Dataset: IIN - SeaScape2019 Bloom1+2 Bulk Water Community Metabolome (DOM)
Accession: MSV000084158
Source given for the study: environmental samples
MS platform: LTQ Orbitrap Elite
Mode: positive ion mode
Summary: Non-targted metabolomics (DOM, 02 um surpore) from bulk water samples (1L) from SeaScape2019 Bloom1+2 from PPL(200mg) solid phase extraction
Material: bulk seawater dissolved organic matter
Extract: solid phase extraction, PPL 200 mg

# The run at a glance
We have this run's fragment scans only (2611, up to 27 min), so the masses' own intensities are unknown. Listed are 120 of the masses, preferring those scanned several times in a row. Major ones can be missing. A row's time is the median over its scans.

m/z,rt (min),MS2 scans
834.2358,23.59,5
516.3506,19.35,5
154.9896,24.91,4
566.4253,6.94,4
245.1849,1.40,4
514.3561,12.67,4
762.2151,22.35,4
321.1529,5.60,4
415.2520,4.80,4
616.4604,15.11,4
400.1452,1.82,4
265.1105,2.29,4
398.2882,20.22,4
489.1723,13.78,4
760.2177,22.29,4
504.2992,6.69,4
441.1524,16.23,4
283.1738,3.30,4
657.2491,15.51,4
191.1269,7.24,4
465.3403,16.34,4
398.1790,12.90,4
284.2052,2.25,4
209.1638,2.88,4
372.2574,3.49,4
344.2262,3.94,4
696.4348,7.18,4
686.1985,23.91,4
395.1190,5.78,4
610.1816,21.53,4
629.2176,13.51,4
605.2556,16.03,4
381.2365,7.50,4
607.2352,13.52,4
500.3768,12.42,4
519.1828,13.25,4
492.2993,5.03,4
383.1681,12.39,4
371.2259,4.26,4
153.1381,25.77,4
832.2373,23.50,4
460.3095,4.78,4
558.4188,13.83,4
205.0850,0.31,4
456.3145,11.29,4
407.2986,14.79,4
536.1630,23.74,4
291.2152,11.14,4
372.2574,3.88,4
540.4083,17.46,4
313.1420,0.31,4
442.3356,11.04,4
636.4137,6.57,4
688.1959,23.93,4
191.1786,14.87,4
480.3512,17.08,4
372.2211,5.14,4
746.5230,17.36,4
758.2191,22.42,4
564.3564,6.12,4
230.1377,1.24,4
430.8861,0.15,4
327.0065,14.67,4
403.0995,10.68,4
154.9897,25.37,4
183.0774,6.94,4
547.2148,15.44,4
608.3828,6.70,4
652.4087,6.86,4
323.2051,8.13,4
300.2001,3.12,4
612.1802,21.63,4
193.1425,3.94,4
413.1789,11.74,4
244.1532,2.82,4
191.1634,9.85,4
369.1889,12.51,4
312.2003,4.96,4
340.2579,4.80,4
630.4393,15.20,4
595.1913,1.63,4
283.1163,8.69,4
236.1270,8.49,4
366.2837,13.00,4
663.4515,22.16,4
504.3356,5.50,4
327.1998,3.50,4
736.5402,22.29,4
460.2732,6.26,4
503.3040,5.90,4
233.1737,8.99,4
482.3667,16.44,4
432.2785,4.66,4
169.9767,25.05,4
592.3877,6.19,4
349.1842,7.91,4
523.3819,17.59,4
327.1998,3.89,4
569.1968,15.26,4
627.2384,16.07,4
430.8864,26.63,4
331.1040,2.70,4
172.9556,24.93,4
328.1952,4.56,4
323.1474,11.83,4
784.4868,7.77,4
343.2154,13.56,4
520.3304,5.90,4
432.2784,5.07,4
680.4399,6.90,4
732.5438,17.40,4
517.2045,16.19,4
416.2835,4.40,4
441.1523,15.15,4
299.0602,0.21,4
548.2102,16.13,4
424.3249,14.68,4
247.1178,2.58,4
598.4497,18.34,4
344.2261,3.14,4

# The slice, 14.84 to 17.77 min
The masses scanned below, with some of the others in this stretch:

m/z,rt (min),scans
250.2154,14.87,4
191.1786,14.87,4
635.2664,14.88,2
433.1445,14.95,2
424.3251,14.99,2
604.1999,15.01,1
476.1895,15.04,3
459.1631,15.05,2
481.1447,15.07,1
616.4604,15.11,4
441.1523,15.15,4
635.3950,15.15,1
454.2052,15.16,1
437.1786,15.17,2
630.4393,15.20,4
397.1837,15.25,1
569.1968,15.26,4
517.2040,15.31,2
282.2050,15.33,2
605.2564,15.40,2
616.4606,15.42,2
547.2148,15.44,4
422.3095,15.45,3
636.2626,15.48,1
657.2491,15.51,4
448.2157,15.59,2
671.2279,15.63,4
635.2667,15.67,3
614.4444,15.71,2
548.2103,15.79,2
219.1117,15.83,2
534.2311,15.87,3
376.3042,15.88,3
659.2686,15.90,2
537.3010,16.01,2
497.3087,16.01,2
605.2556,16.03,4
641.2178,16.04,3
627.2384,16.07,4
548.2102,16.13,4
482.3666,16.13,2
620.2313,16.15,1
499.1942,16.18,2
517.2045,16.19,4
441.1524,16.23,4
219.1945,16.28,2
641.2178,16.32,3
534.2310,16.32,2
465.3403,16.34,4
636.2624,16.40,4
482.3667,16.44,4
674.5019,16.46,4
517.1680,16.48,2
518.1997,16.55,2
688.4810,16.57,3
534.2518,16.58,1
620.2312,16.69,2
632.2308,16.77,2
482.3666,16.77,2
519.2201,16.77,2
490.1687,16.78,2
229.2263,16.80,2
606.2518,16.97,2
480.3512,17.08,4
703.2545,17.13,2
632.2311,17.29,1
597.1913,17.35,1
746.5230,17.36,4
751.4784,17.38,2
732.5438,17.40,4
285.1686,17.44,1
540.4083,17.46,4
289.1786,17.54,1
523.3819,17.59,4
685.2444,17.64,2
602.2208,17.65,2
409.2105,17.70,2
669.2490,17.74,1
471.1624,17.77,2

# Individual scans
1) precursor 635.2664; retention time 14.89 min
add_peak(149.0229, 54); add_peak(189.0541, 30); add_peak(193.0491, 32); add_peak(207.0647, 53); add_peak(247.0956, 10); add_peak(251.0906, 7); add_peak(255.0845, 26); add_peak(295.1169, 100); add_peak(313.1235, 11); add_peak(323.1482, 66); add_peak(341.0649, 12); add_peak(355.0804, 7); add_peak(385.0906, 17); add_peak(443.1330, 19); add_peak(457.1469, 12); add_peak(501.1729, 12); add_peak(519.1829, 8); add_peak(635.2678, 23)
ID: Ion formula probably C32H43O13+. This ion alone may not settle the call. Estimated probability 0.81.
Peak assignments:
  149.0229 = C8H5O3+
  189.0541 = C11H9O3+
  193.0491 = C10H9O4+
  207.0647 = C11H11O4+
  247.0956 = C14H15O4+
  251.0906 = C13H15O5+
  295.1169 = C15H19O6+
  323.1482 = C17H23O6+
  341.0649 = C18H13O7+
  355.0804 = C19H15O7+
  385.0906 = C20H17O8+
  443.1330 = C23H23O9+
  457.1469 = C24H25O9+
  501.1729 = C26H29O10+
  635.2678 = precursor

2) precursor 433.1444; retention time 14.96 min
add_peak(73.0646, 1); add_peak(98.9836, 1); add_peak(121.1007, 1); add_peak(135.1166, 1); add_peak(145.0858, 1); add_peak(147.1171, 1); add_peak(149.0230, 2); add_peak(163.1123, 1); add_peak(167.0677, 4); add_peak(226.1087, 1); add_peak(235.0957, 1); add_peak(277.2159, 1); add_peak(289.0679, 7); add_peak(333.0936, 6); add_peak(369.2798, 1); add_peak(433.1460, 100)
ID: Ion formula probably C20H26NaO9+. Estimated probability 0.51.
Peak assignments:
  73.0646 = C4H9O+
  121.1007 = C9H13+
  135.1166 = C10H15+
  145.0858 = C7H13O3+
  147.1171 = C11H15+
  149.0230 = C8H5O3+
  163.1123 = C11H15O+
  167.0677 = C7H12NaO3+
  235.0957 = C13H15O4+
  289.0679 = C13H14NaO6+
  333.0936 = C15H18NaO7+
  433.1460 = precursor

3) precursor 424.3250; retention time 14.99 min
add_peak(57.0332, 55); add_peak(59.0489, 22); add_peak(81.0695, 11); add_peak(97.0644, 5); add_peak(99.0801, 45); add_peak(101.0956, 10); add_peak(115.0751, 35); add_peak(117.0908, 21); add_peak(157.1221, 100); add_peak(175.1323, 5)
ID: Tentatively C=CCOCC(C)OCC(C)OCC(C)OCC(C)OCC(C)OCC(C)O (C21H42O7, [M+NH4]+). Estimated probability 0.62. Likely class: Organooxygen compounds.
Structure candidates for C21H42O7 [M+NH4]+, most likely first:
  C=CCOCC(C)OCC(C)OCC(C)OCC(C)OCC(C)OCC(C)O: 62%
  C=CCOC(C)COC(C)COC(C)COC(C)COC(C)COC(C)CO (in silico): 3%
  not listed: 35%
Peak assignments:
  57.0332 = C3H5O+
  59.0489 = C3H7O+
  81.0695 = C6H9+
  97.0644 = C6H9O+
  99.0801 = C6H11O+
  101.0956 = C6H13O+
  115.0751 = C6H11O2+
  117.0908 = C6H13O2+
  157.1221 = C9H17O2+
  175.1323 = C9H19O3+

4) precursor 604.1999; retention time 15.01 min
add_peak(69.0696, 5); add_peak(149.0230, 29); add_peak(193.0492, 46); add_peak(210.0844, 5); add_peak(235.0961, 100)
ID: Ion formula probably C29H34NO13+. Estimated probability 0.61.
Peak assignments:
  69.0696 = C5H9+
  149.0230 = C8H5O3+
  193.0492 = C10H9O4+
  235.0961 = C13H15O4+

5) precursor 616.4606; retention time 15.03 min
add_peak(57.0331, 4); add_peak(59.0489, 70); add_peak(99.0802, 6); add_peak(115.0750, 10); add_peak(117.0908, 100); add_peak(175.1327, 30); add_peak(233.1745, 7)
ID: Likely PPG (10), CC(O)COC(C)COC(C)COC(C)COC(C)COC(C)COC(C)COC(C)COC(C)COC(C)CO (C30H62O11, [M+NH4]+). Estimated probability 0.80. Likely class: Organooxygen compounds.
Structure candidates for C30H62O11 [M+NH4]+, most likely first:
  PPG (10), CC(O)COC(C)COC(C)COC(C)COC(C)COC(C)COC(C)COC(C)COC(C)COC(C)CO: 80%
  CC(O)COC(C)COC(C)COC(C)COC(C)COCC(C)OCC(C)OCC(C)OCC(C)OCC(C)O: 6%
  not listed: 14%
Peak assignments:
  57.0331 = C3H5O+
  59.0489 = C3H7O+
  99.0802 = C6H11O+
  115.0750 = C6H11O2+
  117.0908 = C6H13O2+
  175.1327 = C9H19O3+
  233.1745 = C12H25O4+

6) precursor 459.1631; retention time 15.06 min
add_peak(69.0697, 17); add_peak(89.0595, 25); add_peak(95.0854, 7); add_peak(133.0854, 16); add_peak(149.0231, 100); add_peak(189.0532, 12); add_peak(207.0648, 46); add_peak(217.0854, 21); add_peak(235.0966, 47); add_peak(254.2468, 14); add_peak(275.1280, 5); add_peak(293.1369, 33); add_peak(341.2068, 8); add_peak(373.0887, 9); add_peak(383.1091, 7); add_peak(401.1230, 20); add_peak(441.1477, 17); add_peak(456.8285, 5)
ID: Likely formula C24H26O9 ([M+H]+, ion C24H27O9+). Estimated probability 0.85.
Peak assignments:
  69.0697 = C5H9+
  89.0595 = C4H9O2+
  95.0854 = C7H11+
  133.0854 = C6H13O3+
  149.0231 = C8H5O3+
  189.0532 = C11H9O3+
  207.0648 = C11H11O4+
  217.0854 = C13H13O3+
  235.0966 = C13H15O4+
  275.1280 = C16H19O4+
  293.1369 = C16H21O5+
  401.1230 = C21H21O8+ (loss of C3H6O)

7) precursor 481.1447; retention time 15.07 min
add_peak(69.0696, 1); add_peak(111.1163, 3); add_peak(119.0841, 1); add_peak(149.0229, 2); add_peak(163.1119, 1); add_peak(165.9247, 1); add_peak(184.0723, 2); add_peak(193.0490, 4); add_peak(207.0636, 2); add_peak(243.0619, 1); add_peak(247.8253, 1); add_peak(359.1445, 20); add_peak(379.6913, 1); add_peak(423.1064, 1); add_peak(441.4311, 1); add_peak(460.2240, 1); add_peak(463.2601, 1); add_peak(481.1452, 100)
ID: Appears at about the same time as scan 6, and the two masses fit one molecule, C24H26O9, as [M+H]+ there and [M+Na]+ here. That would make the ion C24H26NaO9+.

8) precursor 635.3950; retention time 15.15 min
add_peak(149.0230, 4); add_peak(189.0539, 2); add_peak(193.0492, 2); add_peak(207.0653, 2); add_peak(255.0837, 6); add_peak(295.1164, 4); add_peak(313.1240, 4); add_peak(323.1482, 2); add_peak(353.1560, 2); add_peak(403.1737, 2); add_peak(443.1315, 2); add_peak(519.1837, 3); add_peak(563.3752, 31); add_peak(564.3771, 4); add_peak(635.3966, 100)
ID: Likely formula C30H60O12 ([M+Na]+, ion C30H60NaO12+). This ion alone may not settle the call. Estimated probability 0.89.
Peak assignments:
  149.0230 = C8H5O3+
  189.0539 = C11H9O3+
  193.0492 = C10H9O4+
  207.0653 = C11H11O4+
  295.1164 = C15H19O6+
  323.1482 = C17H23O6+
  563.3752 = C27H56NaO10+ (loss of C3H4O2)
  635.3966 = precursor

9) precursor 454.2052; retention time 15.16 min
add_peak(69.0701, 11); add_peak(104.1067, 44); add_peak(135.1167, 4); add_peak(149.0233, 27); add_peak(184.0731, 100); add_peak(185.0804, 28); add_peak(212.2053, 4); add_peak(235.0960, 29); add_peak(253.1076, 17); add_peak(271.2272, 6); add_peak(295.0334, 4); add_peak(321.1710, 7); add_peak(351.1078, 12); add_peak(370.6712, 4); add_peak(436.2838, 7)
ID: Fragments with one fitting formula: 104.1067 C5H14NO+, 69.0701 C5H9+. Formula: undetermined. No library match.

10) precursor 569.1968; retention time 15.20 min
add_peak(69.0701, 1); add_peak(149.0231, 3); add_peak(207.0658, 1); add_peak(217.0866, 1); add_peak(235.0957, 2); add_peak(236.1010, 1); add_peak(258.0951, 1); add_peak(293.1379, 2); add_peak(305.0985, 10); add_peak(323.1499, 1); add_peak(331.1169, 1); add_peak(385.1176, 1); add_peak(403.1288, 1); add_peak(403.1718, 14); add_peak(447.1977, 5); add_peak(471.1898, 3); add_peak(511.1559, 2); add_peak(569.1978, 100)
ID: Ion formula probably C28H34NaO11+. Estimated probability 0.65.
Peak assignments:
  69.0701 = C5H9+
  149.0231 = C8H5O3+
  235.0957 = C13H15O4+
  293.1379 = C16H21O5+
  305.0985 = C14H18NaO6+
  331.1169 = C18H19O6+
  403.1718 = C20H28NaO7+
  511.1559 = C25H28NaO10+ (loss of C3H6O)
  569.1978 = precursor

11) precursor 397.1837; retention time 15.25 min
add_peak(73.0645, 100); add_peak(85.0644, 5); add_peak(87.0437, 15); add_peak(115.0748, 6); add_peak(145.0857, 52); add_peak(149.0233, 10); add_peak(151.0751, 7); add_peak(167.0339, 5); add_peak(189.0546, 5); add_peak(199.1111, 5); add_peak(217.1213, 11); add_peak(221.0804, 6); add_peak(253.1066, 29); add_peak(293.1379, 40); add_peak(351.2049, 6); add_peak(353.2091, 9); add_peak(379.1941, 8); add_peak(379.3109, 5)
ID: Likely formula C20H28O8 ([M+H]+, ion C20H29O8+). Estimated probability 0.74.
Peak assignments:
  73.0645 = C4H9O+
  85.0644 = C5H9O+
  87.0437 = C4H7O2+
  115.0748 = C6H11O2+
  145.0857 = C7H13O3+
  149.0233 = C8H5O3+
  151.0751 = C9H11O2+
  167.0339 = C8H7O4+
  189.0546 = C11H9O3+
  199.1111 = C14H15O+
  217.1213 = C14H17O2+
  221.0804 = C12H13O4+
  253.1066 = C13H17O5+
  293.1379 = C16H21O5+

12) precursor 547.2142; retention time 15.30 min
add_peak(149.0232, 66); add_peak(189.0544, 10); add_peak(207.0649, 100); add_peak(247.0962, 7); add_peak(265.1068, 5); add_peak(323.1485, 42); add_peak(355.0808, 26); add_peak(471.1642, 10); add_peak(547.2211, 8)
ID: Ion formula probably C28H35O11+. Estimated probability 0.58.
Peak assignments:
  149.0232 = C8H5O3+
  189.0544 = C11H9O3+
  207.0649 = C11H11O4+
  247.0962 = C14H15O4+
  265.1068 = C14H17O5+
  323.1485 = C17H23O6+
  355.0808 = C19H15O7+
  471.1642 = C25H27O9+ (loss of C3H8O2)
  547.2211 = precursor

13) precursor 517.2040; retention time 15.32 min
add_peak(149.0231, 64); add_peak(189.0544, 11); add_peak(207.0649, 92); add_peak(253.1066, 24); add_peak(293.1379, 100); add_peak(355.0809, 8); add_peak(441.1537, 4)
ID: Likely formula C27H32O10 ([M+H]+, ion C27H33O10+). Estimated probability 0.85.
Peak assignments:
  149.0231 = C8H5O3+
  189.0544 = C11H9O3+
  207.0649 = C11H11O4+
  253.1066 = C13H17O5+
  293.1379 = C16H21O5+
  355.0809 = C19H15O7+
  441.1537 = C24H25O8+ (loss of C3H8O2)

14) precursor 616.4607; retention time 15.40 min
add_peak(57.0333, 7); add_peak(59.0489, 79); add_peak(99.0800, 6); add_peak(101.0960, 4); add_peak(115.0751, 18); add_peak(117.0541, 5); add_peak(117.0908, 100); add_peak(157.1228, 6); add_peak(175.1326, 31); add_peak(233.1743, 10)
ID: Likely PPG (10), CC(O)COC(C)COC(C)COC(C)COC(C)COC(C)COC(C)COC(C)COC(C)COC(C)CO (C30H62O11, [M+NH4]+). Estimated probability 0.80. Likely class: Organooxygen compounds.
Structure candidates for C30H62O11 [M+NH4]+, most likely first:
  PPG (10), CC(O)COC(C)COC(C)COC(C)COC(C)COC(C)COC(C)COC(C)COC(C)COC(C)CO: 80%
  CC(O)COC(C)COC(C)COC(C)COC(C)COCC(C)OCC(C)OCC(C)OCC(C)OCC(C)O: 6%
  not listed: 14%
Peak assignments:
  57.0333 = C3H5O+
  59.0489 = C3H7O+
  99.0800 = C6H11O+
  101.0960 = C6H13O+
  115.0751 = C6H11O2+
  117.0541 = C5H9O3+
  117.0908 = C6H13O2+
  157.1228 = C9H17O2+
  175.1326 = C9H19O3+
  233.1743 = C12H25O4+

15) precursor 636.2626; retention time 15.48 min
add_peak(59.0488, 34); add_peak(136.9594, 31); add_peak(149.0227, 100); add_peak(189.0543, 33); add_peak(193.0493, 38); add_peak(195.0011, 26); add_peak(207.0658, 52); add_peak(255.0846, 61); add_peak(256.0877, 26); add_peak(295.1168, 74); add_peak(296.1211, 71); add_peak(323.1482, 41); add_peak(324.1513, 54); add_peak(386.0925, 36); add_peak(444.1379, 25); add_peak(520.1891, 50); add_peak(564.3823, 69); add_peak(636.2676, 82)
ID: Ion formula probably C31H42NO13+. This ion alone may not settle the call.

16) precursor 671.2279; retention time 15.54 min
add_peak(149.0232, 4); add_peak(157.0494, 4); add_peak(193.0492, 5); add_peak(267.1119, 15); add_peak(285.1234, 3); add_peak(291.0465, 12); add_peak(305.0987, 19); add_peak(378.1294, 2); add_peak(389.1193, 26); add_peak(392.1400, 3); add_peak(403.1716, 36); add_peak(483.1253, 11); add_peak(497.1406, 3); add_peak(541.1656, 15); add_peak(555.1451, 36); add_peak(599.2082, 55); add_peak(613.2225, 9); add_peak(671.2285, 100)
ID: Likely formula C32H40O14 ([M+Na]+, ion C32H40NaO14+). Estimated probability 0.81.
Peak assignments:
  149.0232 = C8H5O3+
  157.0494 = C7H9O4+
  193.0492 = C10H9O4+
  285.1234 = C19H18NaO+
  291.0465 = C12H12NaO7+
  305.0987 = C14H18NaO6+
  389.1193 = C18H22NaO8+
  403.1716 = C20H28NaO7+
  483.1253 = C23H24NaO10+
  497.1406 = C24H26NaO10+
  541.1656 = C26H30NaO11+
  555.1451 = C26H28NaO12+
  599.2082 = C29H36NaO12+ (loss of C3H4O2)
  613.2225 = C30H38NaO12+ (loss of C2H2O2)
  671.2285 = precursor

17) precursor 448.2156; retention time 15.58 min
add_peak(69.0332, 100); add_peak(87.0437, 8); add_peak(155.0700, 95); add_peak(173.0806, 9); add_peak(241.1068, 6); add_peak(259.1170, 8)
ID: Tentatively CC1CC(=O)OC(C)CC(=O)OC(C)CC(=O)OC(C)CC(=O)OC(C)CC(=O)O1 (C20H30O10, [M+NH4]+). Estimated probability 0.51. Likely class: Carboxylic acids and derivatives.
Structure candidates for C20H30O10 [M+NH4]+, most likely first:
  CC1CC(=O)OC(C)CC(=O)OC(C)CC(=O)OC(C)CC(=O)OC(C)CC(=O)O1: 51%
  not listed: 49%
Peak assignments:
  69.0332 = C4H5O+
  87.0437 = C4H7O2+
  155.0700 = C8H11O3+
  173.0806 = C8H13O4+
  241.1068 = C12H17O5+
  259.1170 = C12H19O6+

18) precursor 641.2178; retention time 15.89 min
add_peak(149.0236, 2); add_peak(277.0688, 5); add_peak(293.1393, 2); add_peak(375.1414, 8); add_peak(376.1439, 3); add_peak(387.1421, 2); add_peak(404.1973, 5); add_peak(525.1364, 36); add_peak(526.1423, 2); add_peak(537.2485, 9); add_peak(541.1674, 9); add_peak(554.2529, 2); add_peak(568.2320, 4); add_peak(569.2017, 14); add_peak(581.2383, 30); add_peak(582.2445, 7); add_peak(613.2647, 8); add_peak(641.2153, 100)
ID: Likely formula C31H38O13 ([M+Na]+, ion C31H38NaO13+). Estimated probability 0.78.
Peak assignments:
  149.0236 = C8H5O3+
  375.1414 = C18H24NaO7+
  387.1421 = C21H23O7+
  404.1973 = C26H28O4+•
  525.1364 = C25H26NaO11+
  541.1674 = C26H30NaO11+
  569.2017 = C30H33O11+
  641.2153 = precursor

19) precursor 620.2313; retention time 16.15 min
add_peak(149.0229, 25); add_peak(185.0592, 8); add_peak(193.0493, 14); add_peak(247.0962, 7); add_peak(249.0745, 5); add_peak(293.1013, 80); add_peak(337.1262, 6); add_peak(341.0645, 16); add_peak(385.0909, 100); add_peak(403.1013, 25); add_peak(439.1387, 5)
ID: Ion formula probably C30H38NO13+. Estimated probability 0.51.
Peak assignments:
  149.0229 = C8H5O3+
  185.0592 = C12H9O2+
  193.0493 = C10H9O4+
  247.0962 = C14H15O4+
  249.0745 = C13H13O5+
  293.1013 = C15H17O6+
  341.0645 = C18H13O7+
  385.0909 = C20H17O8+
  403.1013 = C20H19O9+
  439.1387 = C24H23O8+

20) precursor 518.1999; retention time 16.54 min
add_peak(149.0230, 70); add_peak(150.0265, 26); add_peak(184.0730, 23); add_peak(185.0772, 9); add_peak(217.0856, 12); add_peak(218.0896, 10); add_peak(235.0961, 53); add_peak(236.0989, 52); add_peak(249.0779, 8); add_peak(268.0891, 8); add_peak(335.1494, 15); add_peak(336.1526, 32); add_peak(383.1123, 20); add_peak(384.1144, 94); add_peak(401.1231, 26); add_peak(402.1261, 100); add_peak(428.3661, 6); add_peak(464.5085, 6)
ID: Composition C26H32NO10+; not identified further. A better scan would help confirm this. Some main peaks are unassigned, so the spectrum may be mixed.

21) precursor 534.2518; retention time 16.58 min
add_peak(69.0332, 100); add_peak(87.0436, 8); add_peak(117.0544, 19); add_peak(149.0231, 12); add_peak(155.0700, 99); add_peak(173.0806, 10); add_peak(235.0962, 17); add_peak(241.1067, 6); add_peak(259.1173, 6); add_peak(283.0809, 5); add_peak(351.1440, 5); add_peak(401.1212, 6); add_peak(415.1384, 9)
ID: Likely formula C24H36O12 ([M+NH4]+, ion C24H40NO12+). Estimated probability 0.82. Likely class: Carboxylic acids and derivatives.
Structure candidates for C24H36O12 [M+NH4]+, most likely first:
  CC1CC(=O)OC(C)CC(=O)OC(C)CC(=O)OC(C)CC(=O)OC(C)CC(=O)OC(C)CC(=O)O1: 41%
  not listed: 59%
Peak assignments:
  69.0332 = C4H5O+
  87.0436 = C4H7O2+
  117.0544 = C5H9O3+
  149.0231 = C8H5O3+
  155.0700 = C8H11O3+
  173.0806 = C8H13O4+
  235.0962 = C13H15O4+
  241.1067 = C12H17O5+
  259.1173 = C12H19O6+
  283.0809 = C13H15O7+

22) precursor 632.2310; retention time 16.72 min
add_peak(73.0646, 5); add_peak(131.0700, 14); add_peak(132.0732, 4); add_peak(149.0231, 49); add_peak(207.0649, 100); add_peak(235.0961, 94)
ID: Ion formula probably C31H38NO13+. Estimated probability 0.51.
Peak assignments:
  73.0646 = C4H9O+
  131.0700 = C6H11O3+
  149.0231 = C8H5O3+
  207.0649 = C11H11O4+
  235.0961 = C13H15O4+

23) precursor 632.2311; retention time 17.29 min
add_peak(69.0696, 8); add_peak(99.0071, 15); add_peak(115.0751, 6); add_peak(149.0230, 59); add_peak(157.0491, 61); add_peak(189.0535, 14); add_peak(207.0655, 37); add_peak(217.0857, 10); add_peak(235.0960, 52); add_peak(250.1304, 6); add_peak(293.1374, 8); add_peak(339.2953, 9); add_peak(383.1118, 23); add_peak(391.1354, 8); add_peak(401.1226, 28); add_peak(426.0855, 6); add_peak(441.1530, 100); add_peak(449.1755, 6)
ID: Fragments with one fitting formula: 157.0491 C7H9O4+, 115.0751 C6H11O2+, 99.0071 C4H3O3+, 69.0696 C5H9+. Formula: undetermined. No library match.

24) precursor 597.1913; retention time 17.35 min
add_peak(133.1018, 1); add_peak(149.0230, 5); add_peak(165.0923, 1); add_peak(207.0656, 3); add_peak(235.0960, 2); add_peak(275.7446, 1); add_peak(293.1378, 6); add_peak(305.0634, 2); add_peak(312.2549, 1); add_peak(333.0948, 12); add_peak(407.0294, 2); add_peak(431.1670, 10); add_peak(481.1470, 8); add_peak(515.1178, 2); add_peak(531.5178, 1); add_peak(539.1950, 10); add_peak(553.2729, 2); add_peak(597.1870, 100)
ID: Formula: undetermined. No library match.

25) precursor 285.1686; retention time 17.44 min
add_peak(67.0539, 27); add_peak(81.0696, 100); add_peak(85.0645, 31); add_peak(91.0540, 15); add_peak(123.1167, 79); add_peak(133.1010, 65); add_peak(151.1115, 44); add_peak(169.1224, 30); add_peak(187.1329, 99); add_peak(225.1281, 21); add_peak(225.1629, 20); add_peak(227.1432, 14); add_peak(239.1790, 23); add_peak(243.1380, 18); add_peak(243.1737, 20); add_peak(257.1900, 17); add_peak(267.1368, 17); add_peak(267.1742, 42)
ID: Composition C15H25O5+; not identified further. Estimated probability 0.99.
Peak assignments:
  67.0539 = C5H7+
  81.0696 = C6H9+
  85.0645 = C5H9O+
  91.0540 = C7H7+
  123.1167 = C9H15+
  133.1010 = C10H13+
  151.1115 = C10H15O+
  169.1224 = C10H17O2+
  187.1329 = C10H19O3+ (loss of C5H6O2)

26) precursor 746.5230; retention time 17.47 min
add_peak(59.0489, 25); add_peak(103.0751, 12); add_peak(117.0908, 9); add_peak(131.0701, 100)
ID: Likely formula C36H72O14 ([M+NH4]+, ion C36H76NO14+). Estimated probability 0.94. Likely class: Organooxygen compounds.
Structure candidates for C36H72O14 [M+NH4]+, most likely first:
  CC(O)COC(C)COC(C)COC(C)COC(C)COC(C)COC(C)COC(C)COC(C)COC(C)COC(C)COCCC(=O)O: 16%
  not listed: 84%
Peak assignments:
  59.0489 = C3H7O+
  103.0751 = C5H11O2+
  117.0908 = C6H13O2+
  131.0701 = C6H11O3+

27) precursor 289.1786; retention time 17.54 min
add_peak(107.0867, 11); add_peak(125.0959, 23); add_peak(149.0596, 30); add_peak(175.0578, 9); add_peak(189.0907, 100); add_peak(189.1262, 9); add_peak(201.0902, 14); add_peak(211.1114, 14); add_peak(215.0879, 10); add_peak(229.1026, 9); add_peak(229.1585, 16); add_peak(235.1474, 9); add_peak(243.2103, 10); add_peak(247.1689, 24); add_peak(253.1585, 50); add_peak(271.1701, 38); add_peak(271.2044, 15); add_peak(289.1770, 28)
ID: Likely formula C18H24O3 ([M+H]+, ion C18H25O3+). Estimated probability 0.91.
Peak assignments:
  125.0959 = C8H13O+
  149.0596 = C9H9O2+
  189.0907 = C12H13O2+
  189.1262 = C13H17O+
  201.0902 = C13H13O2+ (loss of C5H12O)
  211.1114 = C15H15O+
  229.1585 = C16H21O+ (loss of C2H4O2)
  235.1474 = C18H19+ (loss of 3 H2O)
  247.1689 = C16H23O2+ (loss of C2H2O)
  253.1585 = C18H21O+ (loss of 2 H2O)
  289.1770 = precursor

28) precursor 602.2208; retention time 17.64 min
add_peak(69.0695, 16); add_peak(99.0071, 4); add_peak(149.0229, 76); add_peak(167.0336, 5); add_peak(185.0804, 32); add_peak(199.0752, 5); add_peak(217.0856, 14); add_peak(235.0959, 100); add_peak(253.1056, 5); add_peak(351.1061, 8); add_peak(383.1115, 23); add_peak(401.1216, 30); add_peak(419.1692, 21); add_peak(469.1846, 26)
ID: Likely formula C30H32O12 ([M+NH4]+, ion C30H36NO12+). Estimated probability 0.99. Likely class: Carboxylic acids and derivatives.
Structure candidates for C30H32O12 [M+NH4]+, most likely first:
  CC(C)(COC(=O)C=CC(=O)O)COC(=O)c1ccc(C(=O)OCC(C)(C)COC(=O)c2ccc(C(=O)O)cc2)cc1 (in silico): 12%
  not listed: 88%
Peak assignments:
  69.0695 = C5H9+
  99.0071 = C4H3O3+
  149.0229 = C8H5O3+
  167.0336 = C8H7O4+
  185.0804 = C9H13O4+
  199.0752 = C13H11O2+
  217.0856 = C13H13O3+
  235.0959 = C13H15O4+
  253.1056 = C13H17O5+
  351.1061 = C17H19O8+
  383.1115 = C21H19O7+
  401.1216 = C21H21O8+
  419.1692 = C22H27O8+
  469.1846 = C26H29O8+

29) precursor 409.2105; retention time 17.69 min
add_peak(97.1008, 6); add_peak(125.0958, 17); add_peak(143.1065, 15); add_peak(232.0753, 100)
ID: Likely formula C24H25NO4 ([M+NH4]+, ion C24H29N2O4+). Estimated probability 0.95. Likely class: Benzene and substituted derivatives.
Peak assignments:
  97.1008 = C7H13+
  125.0958 = C8H13O+
  143.1065 = C8H15O2+
  232.0753 = C16H10NO+

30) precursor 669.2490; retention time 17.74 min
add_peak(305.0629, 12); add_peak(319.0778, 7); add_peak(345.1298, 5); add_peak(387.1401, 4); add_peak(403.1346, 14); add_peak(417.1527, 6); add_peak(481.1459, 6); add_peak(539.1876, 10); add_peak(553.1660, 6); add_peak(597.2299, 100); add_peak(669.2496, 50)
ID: Ion formula probably C33H42NaO13+. Estimated probability 0.58.
Peak assignments:
  305.0629 = C13H14NaO7+
  319.0778 = C14H16NaO7+
  345.1298 = C17H22NaO6+
  387.1401 = C19H24NaO7+
  403.1346 = C19H24NaO8+
  417.1527 = C22H25O8+
  481.1459 = C24H26NaO9+
  539.1876 = C27H32NaO10+
  553.1660 = C27H30NaO11+
  669.2496 = precursor

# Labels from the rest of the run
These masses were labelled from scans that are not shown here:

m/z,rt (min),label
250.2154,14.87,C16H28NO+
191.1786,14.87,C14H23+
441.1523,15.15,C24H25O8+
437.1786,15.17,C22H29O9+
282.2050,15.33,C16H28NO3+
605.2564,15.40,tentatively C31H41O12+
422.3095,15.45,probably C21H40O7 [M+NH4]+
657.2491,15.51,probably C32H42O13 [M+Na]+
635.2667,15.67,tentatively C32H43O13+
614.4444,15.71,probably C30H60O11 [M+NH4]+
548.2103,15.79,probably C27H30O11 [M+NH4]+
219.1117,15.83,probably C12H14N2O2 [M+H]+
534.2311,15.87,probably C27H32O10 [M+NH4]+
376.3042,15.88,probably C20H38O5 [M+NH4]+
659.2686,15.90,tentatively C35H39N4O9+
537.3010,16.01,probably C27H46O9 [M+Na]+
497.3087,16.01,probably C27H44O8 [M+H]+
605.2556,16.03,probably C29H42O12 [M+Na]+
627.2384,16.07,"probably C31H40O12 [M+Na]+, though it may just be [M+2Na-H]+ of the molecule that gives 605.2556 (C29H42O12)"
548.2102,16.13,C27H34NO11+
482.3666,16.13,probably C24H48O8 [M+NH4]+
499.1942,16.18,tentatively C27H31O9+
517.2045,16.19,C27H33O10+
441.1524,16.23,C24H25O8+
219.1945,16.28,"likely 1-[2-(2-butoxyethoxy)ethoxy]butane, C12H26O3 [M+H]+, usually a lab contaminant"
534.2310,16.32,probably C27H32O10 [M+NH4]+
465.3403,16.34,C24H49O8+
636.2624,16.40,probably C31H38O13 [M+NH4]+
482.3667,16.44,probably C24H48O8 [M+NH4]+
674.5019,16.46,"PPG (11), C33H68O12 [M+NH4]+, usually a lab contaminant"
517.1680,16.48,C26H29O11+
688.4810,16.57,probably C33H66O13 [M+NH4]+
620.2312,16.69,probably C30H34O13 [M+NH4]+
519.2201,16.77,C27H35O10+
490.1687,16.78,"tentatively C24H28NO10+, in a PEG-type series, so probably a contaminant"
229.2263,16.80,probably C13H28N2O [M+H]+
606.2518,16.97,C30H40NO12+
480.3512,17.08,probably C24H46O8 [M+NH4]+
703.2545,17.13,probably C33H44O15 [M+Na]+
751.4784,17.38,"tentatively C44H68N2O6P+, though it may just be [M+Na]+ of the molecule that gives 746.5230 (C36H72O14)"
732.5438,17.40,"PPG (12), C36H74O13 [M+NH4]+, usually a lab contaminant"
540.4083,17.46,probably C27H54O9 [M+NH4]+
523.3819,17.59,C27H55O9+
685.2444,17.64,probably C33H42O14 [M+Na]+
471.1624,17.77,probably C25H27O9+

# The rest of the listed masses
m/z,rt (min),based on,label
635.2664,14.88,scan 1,tentatively C32H43O13+
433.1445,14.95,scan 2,tentatively C20H26NaO9+
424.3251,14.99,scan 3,"tentatively C=CCOCC(C)OCC(C)OCC(C)OCC(C)OCC(C)OCC(C)O, C21H42O7 [M+NH4]+, usually a lab contaminant"
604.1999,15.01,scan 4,tentatively C29H34NO13+
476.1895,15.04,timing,probably [M+NH4]+ of the molecule that gives 459.1631 (C24H26O9)
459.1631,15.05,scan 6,probably C24H26O9 [M+H]+
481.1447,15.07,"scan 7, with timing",probably [M+Na]+ of the molecule that gives 459.1631 (C24H26O9)
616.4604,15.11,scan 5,"likely PPG (10), C30H62O11 [M+NH4]+, usually a lab contaminant"
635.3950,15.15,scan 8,probably C30H60O12 [M+Na]+
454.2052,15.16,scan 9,unknown
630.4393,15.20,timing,probably [M+NH4]+ of the molecule that gives 635.3950 (C30H60O12)
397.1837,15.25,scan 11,probably C20H28O8 [M+H]+
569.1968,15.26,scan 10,tentatively C28H34NaO11+
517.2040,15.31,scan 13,probably C27H32O10 [M+H]+
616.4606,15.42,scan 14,"likely PPG (10), C30H62O11 [M+NH4]+, usually a lab contaminant"
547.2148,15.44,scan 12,tentatively C28H35O11+
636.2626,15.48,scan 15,tentatively C31H42NO13+
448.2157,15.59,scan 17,"tentatively CC1CC(=O)OC(C)CC(=O)OC(C)CC(=O)OC(C)CC(=O)OC(C)CC(=O)O1, C20H30O10 [M+NH4]+, usually a lab contaminant"
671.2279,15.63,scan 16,probably C32H40O14 [M+Na]+
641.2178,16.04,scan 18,probably C31H38O13 [M+Na]+
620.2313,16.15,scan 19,tentatively C30H38NO13+
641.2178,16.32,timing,probably [M+Na]+ of the molecule that gives 636.2624 (C31H38O13)
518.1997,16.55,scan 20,probably C26H32NO10+ (the spectrum may be mixed)
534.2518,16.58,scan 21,probably C24H36O12 [M+NH4]+
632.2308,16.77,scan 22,tentatively C31H38NO13+
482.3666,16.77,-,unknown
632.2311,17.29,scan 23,unknown
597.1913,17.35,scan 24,unknown
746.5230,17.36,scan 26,probably C36H72O14 [M+NH4]+
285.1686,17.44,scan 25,C15H25O5+
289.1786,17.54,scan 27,probably C18H24O3 [M+H]+
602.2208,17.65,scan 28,probably C30H32O12 [M+NH4]+
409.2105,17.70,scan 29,probably C24H25NO4 [M+NH4]+
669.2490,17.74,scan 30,tentatively C33H42NaO13+

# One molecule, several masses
- At 15.05 min, 3 masses probably come from one molecule, C24H26O9: 459.1631 [M+H]+, 481.1447 [M+Na]+ and 476.1895 [M+NH4]+.
- At 15.15 min, 2 masses probably come from one molecule, C30H60O12: 635.3950 [M+Na]+ and 630.4393 [M+NH4]+.
- At 16.40 min, 2 masses probably come from one molecule, C31H38O13: 636.2624 [M+NH4]+ and 641.2178 [M+Na]+.